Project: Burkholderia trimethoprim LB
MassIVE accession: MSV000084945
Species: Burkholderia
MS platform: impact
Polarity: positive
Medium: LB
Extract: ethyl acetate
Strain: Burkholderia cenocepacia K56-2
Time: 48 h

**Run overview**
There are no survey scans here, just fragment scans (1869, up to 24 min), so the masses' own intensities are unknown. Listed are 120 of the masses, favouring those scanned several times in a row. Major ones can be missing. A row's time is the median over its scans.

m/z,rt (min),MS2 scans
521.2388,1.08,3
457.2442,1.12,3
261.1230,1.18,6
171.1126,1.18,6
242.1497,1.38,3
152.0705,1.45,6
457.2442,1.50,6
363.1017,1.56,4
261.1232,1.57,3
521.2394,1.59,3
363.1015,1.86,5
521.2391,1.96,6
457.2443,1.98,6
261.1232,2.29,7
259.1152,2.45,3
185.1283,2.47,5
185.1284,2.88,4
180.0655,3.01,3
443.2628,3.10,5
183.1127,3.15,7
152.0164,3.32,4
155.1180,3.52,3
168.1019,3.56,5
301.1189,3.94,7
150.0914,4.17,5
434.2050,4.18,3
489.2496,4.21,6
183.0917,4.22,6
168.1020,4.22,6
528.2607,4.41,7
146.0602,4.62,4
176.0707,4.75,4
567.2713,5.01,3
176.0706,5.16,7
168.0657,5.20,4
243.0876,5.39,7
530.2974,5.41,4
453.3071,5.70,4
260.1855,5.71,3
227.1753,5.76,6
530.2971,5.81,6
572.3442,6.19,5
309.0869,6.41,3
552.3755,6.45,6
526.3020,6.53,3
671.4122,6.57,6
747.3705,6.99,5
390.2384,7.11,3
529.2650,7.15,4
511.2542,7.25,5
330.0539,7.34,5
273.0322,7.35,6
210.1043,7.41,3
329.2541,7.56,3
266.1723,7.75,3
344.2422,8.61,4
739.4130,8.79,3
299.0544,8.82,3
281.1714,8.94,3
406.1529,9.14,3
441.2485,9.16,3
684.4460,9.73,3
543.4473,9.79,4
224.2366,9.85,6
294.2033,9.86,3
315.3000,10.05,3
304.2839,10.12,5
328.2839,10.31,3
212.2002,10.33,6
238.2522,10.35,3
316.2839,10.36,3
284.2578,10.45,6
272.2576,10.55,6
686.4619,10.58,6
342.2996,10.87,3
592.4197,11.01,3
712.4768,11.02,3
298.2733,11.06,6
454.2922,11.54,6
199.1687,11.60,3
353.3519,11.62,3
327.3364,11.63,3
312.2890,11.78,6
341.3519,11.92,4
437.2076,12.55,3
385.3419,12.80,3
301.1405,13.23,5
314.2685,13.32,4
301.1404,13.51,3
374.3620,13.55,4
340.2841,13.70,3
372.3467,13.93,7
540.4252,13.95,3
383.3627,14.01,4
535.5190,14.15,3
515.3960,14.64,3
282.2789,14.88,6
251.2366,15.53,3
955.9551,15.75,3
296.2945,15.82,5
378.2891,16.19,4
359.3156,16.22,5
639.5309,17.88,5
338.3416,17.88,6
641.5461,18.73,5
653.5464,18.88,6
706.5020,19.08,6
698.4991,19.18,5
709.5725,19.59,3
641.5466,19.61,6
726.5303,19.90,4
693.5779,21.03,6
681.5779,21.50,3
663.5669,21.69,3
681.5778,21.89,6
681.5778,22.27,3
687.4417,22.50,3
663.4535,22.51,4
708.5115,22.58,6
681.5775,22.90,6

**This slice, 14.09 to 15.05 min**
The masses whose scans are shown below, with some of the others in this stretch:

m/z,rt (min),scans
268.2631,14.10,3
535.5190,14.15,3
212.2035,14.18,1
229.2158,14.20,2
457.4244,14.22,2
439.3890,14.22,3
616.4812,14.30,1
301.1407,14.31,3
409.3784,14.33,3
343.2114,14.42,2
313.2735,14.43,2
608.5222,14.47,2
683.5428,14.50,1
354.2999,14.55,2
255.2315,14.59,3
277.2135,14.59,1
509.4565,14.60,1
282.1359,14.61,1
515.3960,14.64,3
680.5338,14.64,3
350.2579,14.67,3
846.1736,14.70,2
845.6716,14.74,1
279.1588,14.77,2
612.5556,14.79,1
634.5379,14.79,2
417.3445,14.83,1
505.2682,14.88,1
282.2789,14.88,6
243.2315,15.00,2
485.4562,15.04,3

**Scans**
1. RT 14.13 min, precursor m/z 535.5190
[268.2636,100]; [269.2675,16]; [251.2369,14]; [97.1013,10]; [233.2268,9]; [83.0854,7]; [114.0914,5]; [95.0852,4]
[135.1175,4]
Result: Composition C34H67N2O2+; not identified further. Confidence 0.94. Likely class: Fatty Acyls.
Peak assignments:
268.2636: C17H34NO+
251.2369: C17H31O+
233.2268: C17H29+
135.1175: C10H15+
114.0914: C6H12NO+
97.1013: C7H13+
95.0852: C7H11+
83.0854: C6H11+

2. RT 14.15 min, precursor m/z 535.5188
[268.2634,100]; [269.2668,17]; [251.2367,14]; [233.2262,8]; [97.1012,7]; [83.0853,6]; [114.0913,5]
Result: Composition C34H67N2O2+; not identified further. Confidence 0.94. Likely class: Fatty Acyls.
Peak assignments:
268.2634: C17H34NO+
251.2367: C17H31O+
233.2262: C17H29+
114.0913: C6H12NO+
97.1012: C7H13+
83.0853: C6H11+

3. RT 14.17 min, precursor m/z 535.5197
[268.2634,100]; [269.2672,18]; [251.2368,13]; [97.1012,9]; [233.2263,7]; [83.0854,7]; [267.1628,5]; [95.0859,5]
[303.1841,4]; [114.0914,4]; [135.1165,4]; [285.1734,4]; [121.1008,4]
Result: Composition C34H67N2O2+; not identified further. Confidence 0.94. Likely class: Fatty Acyls.
Peak assignments:
268.2634: C17H34NO+
251.2368: C17H31O+
233.2263: C17H29+
135.1165: C10H15+
121.1008: C9H13+
114.0914: C6H12NO+
97.1012: C7H13+
95.0859: C7H11+
83.0854: C6H11+

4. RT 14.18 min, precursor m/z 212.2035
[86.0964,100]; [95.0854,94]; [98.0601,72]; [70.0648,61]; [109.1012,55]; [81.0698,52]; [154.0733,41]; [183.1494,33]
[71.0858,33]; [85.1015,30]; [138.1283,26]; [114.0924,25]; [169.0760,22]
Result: Unassigned.

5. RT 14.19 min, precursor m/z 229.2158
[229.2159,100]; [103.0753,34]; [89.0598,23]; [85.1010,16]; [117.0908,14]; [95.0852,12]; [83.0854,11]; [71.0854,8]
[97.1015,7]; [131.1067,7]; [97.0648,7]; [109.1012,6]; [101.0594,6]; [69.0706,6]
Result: Composition C14H29O2+; not identified further. Confidence 1.00. Likely class: Fatty Acyls.
Peak assignments:
229.2159: precursor
131.1067: C7H15O2+
117.0908: C6H13O2+
109.1012: C8H13+
103.0753: C5H11O2+
101.0594: C5H9O2+
97.1015: C7H13+
97.0648: C6H9O+
95.0852: C7H11+
85.1010: C6H13+
83.0854: C6H11+
71.0854: C5H11+
69.0706: C5H9+

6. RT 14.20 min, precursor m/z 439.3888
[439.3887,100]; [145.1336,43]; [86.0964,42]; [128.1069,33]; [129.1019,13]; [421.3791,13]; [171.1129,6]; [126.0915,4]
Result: Composition C26H51N2O3+; not identified further. Confidence 0.92.
Peak assignments:
439.3887: precursor
421.3791: C26H49N2O2+
171.1129: C8H15N2O2+
145.1336: C7H17N2O+
129.1019: C6H13N2O+
128.1069: C7H14NO+
126.0915: C7H12NO+
86.0964: C5H12N+

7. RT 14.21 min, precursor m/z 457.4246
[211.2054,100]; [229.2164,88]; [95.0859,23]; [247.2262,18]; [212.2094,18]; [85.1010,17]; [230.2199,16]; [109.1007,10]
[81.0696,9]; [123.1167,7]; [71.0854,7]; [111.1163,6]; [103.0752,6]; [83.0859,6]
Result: Composition C28H57O4+; not identified further. Confidence 0.99.
Peak assignments:
247.2262: C14H31O3+
229.2164: C14H29O2+
211.2054: C14H27O+
123.1167: C9H15+
111.1163: C8H15+
109.1007: C8H13+
103.0752: C5H11O2+
95.0859: C7H11+
85.1010: C6H13+
83.0859: C6H11+
81.0696: C6H9+
71.0854: C5H11+

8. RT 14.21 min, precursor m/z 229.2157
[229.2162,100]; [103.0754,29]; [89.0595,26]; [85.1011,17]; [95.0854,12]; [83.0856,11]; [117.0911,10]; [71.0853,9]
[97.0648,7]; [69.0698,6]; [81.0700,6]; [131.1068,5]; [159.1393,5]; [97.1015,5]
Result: Composition C14H29O2+; not identified further. Confidence 1.00. Likely class: Fatty Acyls.
Peak assignments:
229.2162: precursor
131.1068: C7H15O2+
117.0911: C6H13O2+
103.0754: C5H11O2+
97.1015: C7H13+
97.0648: C6H9O+
95.0854: C7H11+
85.1011: C6H13+
83.0856: C6H11+
81.0700: C6H9+
71.0853: C5H11+
69.0698: C5H9+

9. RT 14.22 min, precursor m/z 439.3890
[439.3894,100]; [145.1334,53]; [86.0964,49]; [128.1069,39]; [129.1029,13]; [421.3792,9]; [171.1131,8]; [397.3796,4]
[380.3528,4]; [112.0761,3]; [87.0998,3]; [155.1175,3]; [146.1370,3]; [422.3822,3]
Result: Composition C26H51N2O3+; not identified further. Confidence 0.92.
Peak assignments:
439.3894: precursor
421.3792: C26H49N2O2+
397.3796: C24H49N2O2+
380.3528: C24H46NO2+
171.1131: C8H15N2O2+
155.1175: C8H15N2O+
145.1334: C7H17N2O+
129.1029: C6H13N2O+
128.1069: C7H14NO+
112.0761: C6H10NO+
86.0964: C5H12N+

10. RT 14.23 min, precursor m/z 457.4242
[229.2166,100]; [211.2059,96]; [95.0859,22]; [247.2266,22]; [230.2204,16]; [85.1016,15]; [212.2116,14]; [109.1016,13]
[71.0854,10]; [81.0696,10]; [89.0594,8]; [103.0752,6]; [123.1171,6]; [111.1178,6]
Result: Composition C28H57O4+; not identified further. Confidence 0.99.
Peak assignments:
247.2266: C14H31O3+
229.2166: C14H29O2+
211.2059: C14H27O+
123.1171: C9H15+
109.1016: C8H13+
103.0752: C5H11O2+
95.0859: C7H11+
85.1016: C6H13+
81.0696: C6H9+
71.0854: C5H11+

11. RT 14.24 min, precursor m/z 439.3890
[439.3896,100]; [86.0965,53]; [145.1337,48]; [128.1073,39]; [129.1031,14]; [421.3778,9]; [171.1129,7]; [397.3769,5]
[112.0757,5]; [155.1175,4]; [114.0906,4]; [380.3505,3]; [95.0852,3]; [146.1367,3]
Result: Composition C26H51N2O3+; not identified further. Confidence 0.92.
Peak assignments:
439.3896: precursor
421.3778: C26H49N2O2+
397.3769: C24H49N2O2+
380.3505: C24H46NO2+
171.1129: C8H15N2O2+
155.1175: C8H15N2O+
145.1337: C7H17N2O+
129.1031: C6H13N2O+
128.1073: C7H14NO+
114.0906: C6H12NO+
112.0757: C6H10NO+
95.0852: C7H11+
86.0965: C5H12N+

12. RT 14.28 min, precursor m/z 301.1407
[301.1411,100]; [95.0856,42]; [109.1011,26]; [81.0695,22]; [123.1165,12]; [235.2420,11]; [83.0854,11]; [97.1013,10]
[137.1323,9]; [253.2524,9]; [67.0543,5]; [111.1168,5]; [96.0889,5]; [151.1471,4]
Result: Best ion formula, uncertain: C16H22NaO4+. Confidence 0.55.
Peak assignments:
301.1411: precursor
151.1471: C11H19+
137.1323: C10H17+
123.1165: C9H15+
111.1168: C8H15+
109.1011: C8H13+
97.1013: C7H13+
95.0856: C7H11+
83.0854: C6H11+
81.0695: C6H9+
67.0543: C5H7+

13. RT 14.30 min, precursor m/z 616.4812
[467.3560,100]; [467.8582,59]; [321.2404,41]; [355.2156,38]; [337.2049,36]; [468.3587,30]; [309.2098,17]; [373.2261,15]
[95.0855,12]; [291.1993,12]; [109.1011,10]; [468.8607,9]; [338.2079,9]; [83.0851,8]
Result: Fragments with one fitting formula: 109.1011 C8H13+, 95.0855 C7H11+, 83.0851 C6H11+.

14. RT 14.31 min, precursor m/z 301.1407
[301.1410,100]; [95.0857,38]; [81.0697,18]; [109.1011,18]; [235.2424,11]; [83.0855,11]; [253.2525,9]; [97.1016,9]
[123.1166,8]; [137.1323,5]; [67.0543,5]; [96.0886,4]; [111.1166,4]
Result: Best ion formula, uncertain: C16H22NaO4+. Confidence 0.55.
Peak assignments:
301.1410: precursor
137.1323: C10H17+
123.1166: C9H15+
111.1166: C8H15+
109.1011: C8H13+
97.1016: C7H13+
95.0857: C7H11+
83.0855: C6H11+
81.0697: C6H9+
67.0543: C5H7+

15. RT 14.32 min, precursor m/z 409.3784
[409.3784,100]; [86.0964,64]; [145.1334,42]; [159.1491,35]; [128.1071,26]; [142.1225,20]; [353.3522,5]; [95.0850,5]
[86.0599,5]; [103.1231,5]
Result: Best ion formula, uncertain: C25H49N2O2+. Confidence 0.84.
Peak assignments:
409.3784: precursor
353.3522: C22H45N2O+
159.1491: C8H19N2O+
145.1334: C7H17N2O+
142.1225: C8H16NO+
128.1071: C7H14NO+
103.1231: C5H15N2+
95.0850: C7H11+
86.0964: C5H12N+
86.0599: C4H8NO+

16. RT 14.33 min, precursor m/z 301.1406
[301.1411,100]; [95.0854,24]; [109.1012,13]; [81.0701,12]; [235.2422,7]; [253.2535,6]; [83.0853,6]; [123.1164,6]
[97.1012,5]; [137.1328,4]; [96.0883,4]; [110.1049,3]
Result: Best ion formula, uncertain: C16H22NaO4+. Confidence 0.55.
Peak assignments:
301.1411: precursor
137.1328: C10H17+
123.1164: C9H15+
109.1012: C8H13+
97.1012: C7H13+
95.0854: C7H11+
83.0853: C6H11+
81.0701: C6H9+

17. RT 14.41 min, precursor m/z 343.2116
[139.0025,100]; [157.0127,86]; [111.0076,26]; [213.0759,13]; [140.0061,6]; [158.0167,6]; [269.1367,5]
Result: [M+H]+ of C18H30O6; a weak lead is tributyl (Z)-prop-1-ene-1,2,3-tricarboxylate, CCCCOC(=O)C=C(CC(=O)OCCCC)C(=O)OCCCC or something close to it. Confidence 0.52. Likely class: Carboxylic acids and derivatives.
Peak assignments:
269.1367: C14H21O5+
213.0759: C10H13O5+
157.0127: C6H5O5+
111.0076: C5H3O3+

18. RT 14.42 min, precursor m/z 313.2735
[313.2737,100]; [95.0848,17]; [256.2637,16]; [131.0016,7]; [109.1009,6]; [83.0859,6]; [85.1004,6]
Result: Tentatively the lipid MG 16:0 (C19H38O4, [M+H-H2O]+). This scan alone may not settle the call. Confidence 0.68.
Peak assignments:
313.2737: precursor
109.1009: C8H13+
95.0848: C7H11+
85.1004: C6H13+
83.0859: C6H11+

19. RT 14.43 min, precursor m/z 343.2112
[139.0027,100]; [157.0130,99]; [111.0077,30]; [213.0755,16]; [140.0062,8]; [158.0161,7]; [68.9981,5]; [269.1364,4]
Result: [M+H]+ of C18H30O6; a weak lead is tributyl (Z)-prop-1-ene-1,2,3-tricarboxylate, CCCCOC(=O)C=C(CC(=O)OCCCC)C(=O)OCCCC or something close to it. Confidence 0.52. Likely class: Carboxylic acids and derivatives.
Peak assignments:
269.1364: C14H21O5+
213.0755: C10H13O5+
157.0130: C6H5O5+
111.0077: C5H3O3+

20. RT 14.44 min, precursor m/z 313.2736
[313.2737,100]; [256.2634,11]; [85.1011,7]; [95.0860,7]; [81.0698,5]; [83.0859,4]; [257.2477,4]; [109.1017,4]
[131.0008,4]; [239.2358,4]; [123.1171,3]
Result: Composition C19H37O3+; not identified further. Confidence 1.00.
Peak assignments:
313.2737: precursor
257.2477: C16H33O2+
239.2358: C16H31O+
123.1171: C9H15+
109.1017: C8H13+
95.0860: C7H11+
85.1011: C6H13+
83.0859: C6H11+
81.0698: C6H9+

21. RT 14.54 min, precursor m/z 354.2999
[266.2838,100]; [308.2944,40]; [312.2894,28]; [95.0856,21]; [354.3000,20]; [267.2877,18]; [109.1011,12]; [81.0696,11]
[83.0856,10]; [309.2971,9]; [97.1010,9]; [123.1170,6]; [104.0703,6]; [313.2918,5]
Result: Likely formula C21H39NO3 ([M+H]+, ion C21H40NO3+). Confidence 0.93. Likely class: Carboxylic acids and derivatives.
Ranked candidates for C21H39NO3 [M+H]+:
CCCCCCCCC=CCCCCCCCC(NC(C)=O)C(=O)O (in silico) 16%
something else 84%
Peak assignments:
354.3000: precursor
312.2894: C19H38NO2+
308.2944: C20H38NO+
266.2838: C18H36N+
123.1170: C9H15+
109.1011: C8H13+
104.0703: C4H10NO2+
97.1010: C7H13+
95.0856: C7H11+
83.0856: C6H11+
81.0696: C6H9+

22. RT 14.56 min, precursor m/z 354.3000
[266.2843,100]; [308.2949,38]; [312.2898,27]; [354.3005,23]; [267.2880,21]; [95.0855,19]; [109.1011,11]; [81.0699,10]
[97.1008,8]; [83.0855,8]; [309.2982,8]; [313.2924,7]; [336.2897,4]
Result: Likely formula C21H39NO3 ([M+H]+, ion C21H40NO3+). Confidence 0.93. Likely class: Carboxylic acids and derivatives.
Ranked candidates for C21H39NO3 [M+H]+:
CCCCCCCCC=CCCCCCCCC(NC(C)=O)C(=O)O (in silico) 16%
something else 84%
Peak assignments:
354.3005: precursor
336.2897: C21H38NO2+
312.2898: C19H38NO2+
308.2949: C20H38NO+
266.2843: C18H36N+
109.1011: C8H13+
97.1008: C7H13+
95.0855: C7H11+
83.0855: C6H11+
81.0699: C6H9+

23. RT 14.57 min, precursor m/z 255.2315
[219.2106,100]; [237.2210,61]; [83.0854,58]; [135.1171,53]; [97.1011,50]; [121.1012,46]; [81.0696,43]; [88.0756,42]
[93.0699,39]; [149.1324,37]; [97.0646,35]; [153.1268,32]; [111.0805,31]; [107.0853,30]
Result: Composition C16H31O2+; not identified further. Confidence 1.00.
Peak assignments:
237.2210: C16H29O+
219.2106: C16H27+
153.1268: C10H17O+
135.1171: C10H15+
121.1012: C9H13+
111.0805: C7H11O+
107.0853: C8H11+
97.1011: C7H13+
97.0646: C6H9O+
93.0699: C7H9+
83.0854: C6H11+
81.0696: C6H9+

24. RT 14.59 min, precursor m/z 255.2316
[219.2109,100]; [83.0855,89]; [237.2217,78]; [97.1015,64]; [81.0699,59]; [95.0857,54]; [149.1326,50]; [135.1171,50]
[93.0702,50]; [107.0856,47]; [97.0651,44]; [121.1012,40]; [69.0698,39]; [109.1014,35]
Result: Composition C16H31O2+; not identified further. Confidence 1.00.
Peak assignments:
237.2217: C16H29O+
219.2109: C16H27+
135.1171: C10H15+
121.1012: C9H13+
109.1014: C8H13+
107.0856: C8H11+
97.1015: C7H13+
97.0651: C6H9O+
95.0857: C7H11+
93.0702: C7H9+
83.0855: C6H11+
81.0699: C6H9+
69.0698: C5H9+

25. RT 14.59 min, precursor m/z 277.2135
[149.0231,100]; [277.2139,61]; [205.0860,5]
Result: Composition C16H30NaO2+; not identified further. Another ion of the same compound would help confirm this. Much of the strong signal is not assigned to this ion.

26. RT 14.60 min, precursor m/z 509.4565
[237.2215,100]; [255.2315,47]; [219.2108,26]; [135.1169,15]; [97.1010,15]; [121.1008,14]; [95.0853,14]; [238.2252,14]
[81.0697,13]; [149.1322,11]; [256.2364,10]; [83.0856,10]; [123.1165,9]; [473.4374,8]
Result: Composition C32H61O4+; not identified further. Confidence 0.99.
Peak assignments:
473.4374: C32H57O2+
255.2315: C16H31O2+
237.2215: C16H29O+
219.2108: C16H27+
149.1322: C11H17+
135.1169: C10H15+
123.1165: C9H15+
121.1008: C9H13+
97.1010: C7H13+
95.0853: C7H11+
83.0856: C6H11+
81.0697: C6H9+

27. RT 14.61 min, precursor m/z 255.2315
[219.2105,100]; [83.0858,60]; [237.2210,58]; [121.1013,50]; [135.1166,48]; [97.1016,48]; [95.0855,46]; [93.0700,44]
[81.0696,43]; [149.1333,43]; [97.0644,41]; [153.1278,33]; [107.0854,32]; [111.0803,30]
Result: Composition C16H31O2+; not identified further. Confidence 1.00.
Peak assignments:
237.2210: C16H29O+
219.2105: C16H27+
153.1278: C10H17O+
135.1166: C10H15+
121.1013: C9H13+
111.0803: C7H11O+
107.0854: C8H11+
97.1016: C7H13+
97.0644: C6H9O+
95.0855: C7H11+
93.0700: C7H9+
83.0858: C6H11+
81.0696: C6H9+

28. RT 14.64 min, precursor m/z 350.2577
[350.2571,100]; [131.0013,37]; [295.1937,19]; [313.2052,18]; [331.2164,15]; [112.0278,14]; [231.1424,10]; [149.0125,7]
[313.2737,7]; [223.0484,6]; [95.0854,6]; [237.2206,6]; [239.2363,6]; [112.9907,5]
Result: Fragments with one fitting formula: 95.0854 C7H11+.

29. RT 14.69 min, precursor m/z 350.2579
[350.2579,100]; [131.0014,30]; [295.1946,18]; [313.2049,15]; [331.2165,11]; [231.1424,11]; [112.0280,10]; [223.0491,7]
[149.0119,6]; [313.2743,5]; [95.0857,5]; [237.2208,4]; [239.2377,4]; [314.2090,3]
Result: Fragments with one fitting formula: 95.0857 C7H11+.

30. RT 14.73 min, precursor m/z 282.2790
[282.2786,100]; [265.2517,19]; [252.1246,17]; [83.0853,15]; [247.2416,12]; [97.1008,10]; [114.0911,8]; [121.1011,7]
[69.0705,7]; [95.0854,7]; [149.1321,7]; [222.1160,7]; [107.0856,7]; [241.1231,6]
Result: Likely formula C18H35NO ([M+H]+, ion C18H36NO+). Confidence 0.82.
Peak assignments:
282.2786: precursor
265.2517: C18H33O+
247.2416: C18H31+
149.1321: C11H17+
121.1011: C9H13+
114.0911: C6H12NO+
107.0856: C8H11+
97.1008: C7H13+
95.0854: C7H11+
83.0853: C6H11+
69.0705: C5H9+

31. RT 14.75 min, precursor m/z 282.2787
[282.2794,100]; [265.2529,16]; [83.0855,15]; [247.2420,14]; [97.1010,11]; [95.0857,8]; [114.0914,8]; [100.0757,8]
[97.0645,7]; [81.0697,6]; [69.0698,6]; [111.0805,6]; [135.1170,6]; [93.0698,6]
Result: C18H35NO, seen as [M+H]+: FA 18:1 amide. (fatty acid amide).
Peak assignments:
282.2794: precursor
265.2529: C18H33O+
247.2420: C18H31+
135.1170: C10H15+
114.0914: C6H12NO+
111.0805: C7H11O+
100.0757: C5H10NO+
97.1010: C7H13+
97.0645: C6H9O+
95.0857: C7H11+
93.0698: C7H9+
83.0855: C6H11+
81.0697: C6H9+

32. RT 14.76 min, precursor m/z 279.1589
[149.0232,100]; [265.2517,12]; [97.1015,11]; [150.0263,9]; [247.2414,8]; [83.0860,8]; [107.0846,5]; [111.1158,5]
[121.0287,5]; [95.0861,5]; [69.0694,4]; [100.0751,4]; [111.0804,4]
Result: Likely formula C16H22O4 ([M+H]+, ion C16H23O4+). Confidence 1.00. Likely class: Benzene and substituted derivatives.
Ranked candidates for C16H22O4 [M+H]+:
Diisobutyl phthalate, CC(C)COC(=O)c1ccccc1C(=O)OCC(C)C 26%
Dibutyl phthalate, CCCCOC(=O)c1ccccc1C(=O)OCCCC 11%
Dibutyl terephthalate, CCCCOC(=O)c1ccc(C(=O)OCCCC)cc1 3%
something else 60%
Peak assignments:
149.0232: C8H5O3+
121.0287: C7H5O2+
111.1158: C8H15+
111.0804: C7H11O+
107.0846: C8H11+
97.1015: C7H13+
95.0861: C7H11+
83.0860: C6H11+
69.0694: C5H9+

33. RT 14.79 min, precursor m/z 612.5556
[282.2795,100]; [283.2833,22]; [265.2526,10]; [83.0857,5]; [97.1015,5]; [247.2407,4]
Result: Best ion formula, uncertain: C37H74NO5+. Confidence 0.63.
Peak assignments:
282.2795: C18H36NO+
265.2526: C18H33O+
247.2407: C18H31+
97.1015: C7H13+
83.0857: C6H11+

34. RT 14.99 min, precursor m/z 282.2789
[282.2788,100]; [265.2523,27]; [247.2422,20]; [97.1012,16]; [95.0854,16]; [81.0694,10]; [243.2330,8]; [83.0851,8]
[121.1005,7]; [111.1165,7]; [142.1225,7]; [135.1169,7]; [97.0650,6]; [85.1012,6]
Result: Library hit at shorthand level: FA 18:1 amide | C18H35NO | [M+H]+. Class: fatty acid amide.
Peak assignments:
282.2788: precursor
265.2523: C18H33O+
247.2422: C18H31+
142.1225: C8H16NO+
135.1169: C10H15+
121.1005: C9H13+
111.1165: C8H15+
97.1012: C7H13+
97.0650: C6H9O+
95.0854: C7H11+
85.1012: C6H13+
83.0851: C6H11+
81.0694: C6H9+

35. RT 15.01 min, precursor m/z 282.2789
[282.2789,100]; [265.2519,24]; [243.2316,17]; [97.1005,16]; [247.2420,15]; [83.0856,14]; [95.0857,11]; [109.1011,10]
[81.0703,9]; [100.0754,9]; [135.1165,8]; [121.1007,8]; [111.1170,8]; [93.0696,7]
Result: Composition C18H36NO+; not identified further. Confidence 0.99. Likely class: Fatty Acyls.
Peak assignments:
282.2789: precursor
265.2519: C18H33O+
247.2420: C18H31+
135.1165: C10H15+
121.1007: C9H13+
111.1170: C8H15+
109.1011: C8H13+
100.0754: C5H10NO+
97.1005: C7H13+
95.0857: C7H11+
93.0696: C7H9+
83.0856: C6H11+
81.0703: C6H9+

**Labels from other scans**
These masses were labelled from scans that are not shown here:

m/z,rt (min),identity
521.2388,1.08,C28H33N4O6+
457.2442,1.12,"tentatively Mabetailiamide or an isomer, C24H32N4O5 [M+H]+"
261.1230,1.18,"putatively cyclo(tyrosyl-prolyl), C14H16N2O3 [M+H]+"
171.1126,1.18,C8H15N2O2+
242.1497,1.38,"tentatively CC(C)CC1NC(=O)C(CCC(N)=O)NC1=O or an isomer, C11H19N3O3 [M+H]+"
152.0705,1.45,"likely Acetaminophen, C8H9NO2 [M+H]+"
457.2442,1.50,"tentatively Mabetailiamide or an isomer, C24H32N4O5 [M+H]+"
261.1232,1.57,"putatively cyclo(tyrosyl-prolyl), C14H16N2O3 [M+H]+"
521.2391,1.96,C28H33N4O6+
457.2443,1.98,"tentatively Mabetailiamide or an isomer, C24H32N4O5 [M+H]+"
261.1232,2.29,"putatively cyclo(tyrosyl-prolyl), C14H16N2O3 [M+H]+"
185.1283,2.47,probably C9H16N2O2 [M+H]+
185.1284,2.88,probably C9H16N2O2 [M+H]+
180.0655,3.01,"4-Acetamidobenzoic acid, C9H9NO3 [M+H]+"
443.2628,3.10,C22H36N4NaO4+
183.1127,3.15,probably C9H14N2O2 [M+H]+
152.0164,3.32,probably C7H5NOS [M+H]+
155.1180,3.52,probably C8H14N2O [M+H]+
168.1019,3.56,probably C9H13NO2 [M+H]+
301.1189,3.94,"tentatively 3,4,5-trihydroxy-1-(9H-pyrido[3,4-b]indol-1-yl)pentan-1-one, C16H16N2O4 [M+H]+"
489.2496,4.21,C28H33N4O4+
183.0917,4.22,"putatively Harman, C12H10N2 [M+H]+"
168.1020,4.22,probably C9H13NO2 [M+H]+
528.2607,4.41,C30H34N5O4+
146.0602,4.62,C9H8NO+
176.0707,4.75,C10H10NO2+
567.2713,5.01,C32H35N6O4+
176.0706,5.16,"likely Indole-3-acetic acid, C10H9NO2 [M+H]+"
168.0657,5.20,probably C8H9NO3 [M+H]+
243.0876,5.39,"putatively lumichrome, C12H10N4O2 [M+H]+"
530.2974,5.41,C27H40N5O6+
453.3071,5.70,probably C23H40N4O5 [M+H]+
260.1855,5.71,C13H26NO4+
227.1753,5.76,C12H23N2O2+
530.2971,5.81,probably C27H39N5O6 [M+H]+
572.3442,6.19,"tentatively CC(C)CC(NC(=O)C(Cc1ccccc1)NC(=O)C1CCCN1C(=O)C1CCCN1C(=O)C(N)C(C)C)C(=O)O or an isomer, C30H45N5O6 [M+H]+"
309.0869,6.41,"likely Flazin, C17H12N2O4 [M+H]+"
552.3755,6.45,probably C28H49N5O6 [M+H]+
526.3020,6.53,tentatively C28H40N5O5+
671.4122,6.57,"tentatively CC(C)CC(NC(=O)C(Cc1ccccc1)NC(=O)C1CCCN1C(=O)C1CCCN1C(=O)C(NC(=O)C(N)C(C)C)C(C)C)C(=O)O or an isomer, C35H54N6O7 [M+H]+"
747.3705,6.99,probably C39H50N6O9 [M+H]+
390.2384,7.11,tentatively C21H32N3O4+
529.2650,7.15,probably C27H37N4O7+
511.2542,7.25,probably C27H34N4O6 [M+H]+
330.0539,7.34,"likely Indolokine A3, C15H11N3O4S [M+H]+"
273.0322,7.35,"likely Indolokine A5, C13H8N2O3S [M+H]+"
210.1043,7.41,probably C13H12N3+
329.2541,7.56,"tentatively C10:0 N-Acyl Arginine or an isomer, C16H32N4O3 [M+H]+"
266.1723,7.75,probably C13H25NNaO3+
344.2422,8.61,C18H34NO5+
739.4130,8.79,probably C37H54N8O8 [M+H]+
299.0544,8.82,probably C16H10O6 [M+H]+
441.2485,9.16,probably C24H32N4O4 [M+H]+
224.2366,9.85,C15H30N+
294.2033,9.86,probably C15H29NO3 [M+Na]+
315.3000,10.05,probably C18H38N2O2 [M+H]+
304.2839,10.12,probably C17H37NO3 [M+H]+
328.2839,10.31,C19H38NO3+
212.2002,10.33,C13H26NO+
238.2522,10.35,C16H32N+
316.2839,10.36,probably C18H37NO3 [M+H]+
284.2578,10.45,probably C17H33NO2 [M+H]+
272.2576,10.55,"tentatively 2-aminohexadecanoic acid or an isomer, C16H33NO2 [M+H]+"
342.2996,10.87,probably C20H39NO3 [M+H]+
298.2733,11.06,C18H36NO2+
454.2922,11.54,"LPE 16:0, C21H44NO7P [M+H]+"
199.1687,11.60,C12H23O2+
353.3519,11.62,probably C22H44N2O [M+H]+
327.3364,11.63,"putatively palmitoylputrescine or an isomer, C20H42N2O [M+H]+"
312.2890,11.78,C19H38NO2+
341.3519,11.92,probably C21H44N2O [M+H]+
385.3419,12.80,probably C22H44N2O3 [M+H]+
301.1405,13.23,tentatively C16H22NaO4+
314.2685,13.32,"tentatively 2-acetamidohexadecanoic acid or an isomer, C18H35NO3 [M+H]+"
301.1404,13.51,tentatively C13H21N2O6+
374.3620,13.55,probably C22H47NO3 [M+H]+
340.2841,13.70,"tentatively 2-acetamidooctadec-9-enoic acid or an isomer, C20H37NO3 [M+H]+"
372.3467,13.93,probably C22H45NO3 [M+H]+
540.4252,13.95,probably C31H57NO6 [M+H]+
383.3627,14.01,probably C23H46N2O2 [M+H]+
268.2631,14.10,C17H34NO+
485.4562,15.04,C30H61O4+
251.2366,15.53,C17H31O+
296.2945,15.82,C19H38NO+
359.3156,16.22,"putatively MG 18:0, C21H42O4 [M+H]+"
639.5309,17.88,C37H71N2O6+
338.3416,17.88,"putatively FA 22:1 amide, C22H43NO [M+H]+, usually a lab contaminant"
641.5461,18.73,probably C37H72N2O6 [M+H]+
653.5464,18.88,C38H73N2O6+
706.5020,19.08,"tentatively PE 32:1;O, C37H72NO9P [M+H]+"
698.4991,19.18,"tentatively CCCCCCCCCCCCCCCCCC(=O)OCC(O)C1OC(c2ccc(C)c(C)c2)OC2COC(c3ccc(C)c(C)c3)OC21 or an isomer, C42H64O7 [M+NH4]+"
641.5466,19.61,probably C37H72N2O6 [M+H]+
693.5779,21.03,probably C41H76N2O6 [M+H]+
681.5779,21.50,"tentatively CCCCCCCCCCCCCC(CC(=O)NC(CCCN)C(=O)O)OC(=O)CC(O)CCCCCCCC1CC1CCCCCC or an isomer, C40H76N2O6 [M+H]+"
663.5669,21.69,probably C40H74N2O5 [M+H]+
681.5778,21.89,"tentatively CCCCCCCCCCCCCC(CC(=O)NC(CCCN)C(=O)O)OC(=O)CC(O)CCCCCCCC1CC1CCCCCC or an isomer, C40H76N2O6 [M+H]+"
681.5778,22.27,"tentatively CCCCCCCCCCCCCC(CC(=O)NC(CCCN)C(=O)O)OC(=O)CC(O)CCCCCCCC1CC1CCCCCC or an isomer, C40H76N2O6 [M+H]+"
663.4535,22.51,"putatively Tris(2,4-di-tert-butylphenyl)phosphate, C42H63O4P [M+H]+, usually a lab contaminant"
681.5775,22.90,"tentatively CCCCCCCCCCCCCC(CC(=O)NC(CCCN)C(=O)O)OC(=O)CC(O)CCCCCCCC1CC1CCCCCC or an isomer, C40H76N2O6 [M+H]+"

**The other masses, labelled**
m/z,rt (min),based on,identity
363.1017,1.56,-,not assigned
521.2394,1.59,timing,probably [2M+H]+ of the molecule that gives 261.1232 (putatively cyclo(tyrosyl-prolyl))
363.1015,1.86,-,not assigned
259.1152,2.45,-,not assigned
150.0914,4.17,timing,probably [M+H-H2O]+ of the molecule that gives 168.1020 (C9H13NO2)
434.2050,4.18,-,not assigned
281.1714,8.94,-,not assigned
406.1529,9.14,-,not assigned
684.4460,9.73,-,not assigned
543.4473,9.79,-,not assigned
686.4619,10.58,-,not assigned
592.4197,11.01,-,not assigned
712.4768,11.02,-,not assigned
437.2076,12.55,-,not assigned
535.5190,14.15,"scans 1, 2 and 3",C34H67N2O2+
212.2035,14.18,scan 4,not assigned
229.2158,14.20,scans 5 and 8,C14H29O2+
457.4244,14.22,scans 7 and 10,C28H57O4+
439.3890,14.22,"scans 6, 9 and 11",C26H51N2O3+
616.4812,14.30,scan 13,not assigned
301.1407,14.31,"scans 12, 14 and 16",tentatively C16H22NaO4+
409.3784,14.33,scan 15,tentatively C25H49N2O2+
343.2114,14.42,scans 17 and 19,"tentatively tributyl (Z)-prop-1-ene-1,2,3-tricarboxylate or an isomer, C18H30O6 [M+H]+, usually a lab contaminant"
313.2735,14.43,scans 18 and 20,"tentatively MG 16:0, C19H38O4 [M+H-H2O]+"
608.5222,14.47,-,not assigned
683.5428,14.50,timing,probably [2M+Na]+ of the molecule that gives 313.2735 (tentatively MG 16:0)
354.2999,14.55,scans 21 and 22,probably C21H39NO3 [M+H]+
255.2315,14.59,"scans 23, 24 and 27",C16H31O2+
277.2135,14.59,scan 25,probably C16H30NaO2+ (the spectrum may be mixed)
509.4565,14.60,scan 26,C32H61O4+
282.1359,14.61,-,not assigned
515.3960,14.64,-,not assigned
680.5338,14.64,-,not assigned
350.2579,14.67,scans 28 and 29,not assigned
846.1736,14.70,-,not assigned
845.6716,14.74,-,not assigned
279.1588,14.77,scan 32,probably C16H22O4 [M+H]+
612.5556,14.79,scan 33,tentatively C37H74NO5+
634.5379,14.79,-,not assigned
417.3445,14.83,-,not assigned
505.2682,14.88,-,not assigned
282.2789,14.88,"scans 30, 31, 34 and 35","putatively FA 18:1 amide, C18H35NO [M+H]+, usually a lab contaminant"
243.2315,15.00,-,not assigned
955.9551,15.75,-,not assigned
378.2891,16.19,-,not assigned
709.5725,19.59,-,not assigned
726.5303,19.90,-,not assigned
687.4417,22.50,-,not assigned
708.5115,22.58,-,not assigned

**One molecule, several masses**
- At 1.57 min, 2 masses probably come from one molecule, putatively cyclo(tyrosyl-prolyl) (C14H16N2O3): 261.1232 [M+H]+ and 521.2394 [2M+H]+.
- At 4.22 min, 2 masses probably come from one molecule, C9H13NO2: 168.1020 [M+H]+ and 150.0914 [M+H-H2O]+.
- At 14.43 min, 2 masses probably come from one molecule, tentatively MG 16:0 (C19H38O4): 313.2735 [M+H-H2O]+ and 683.5428 [2M+Na]+.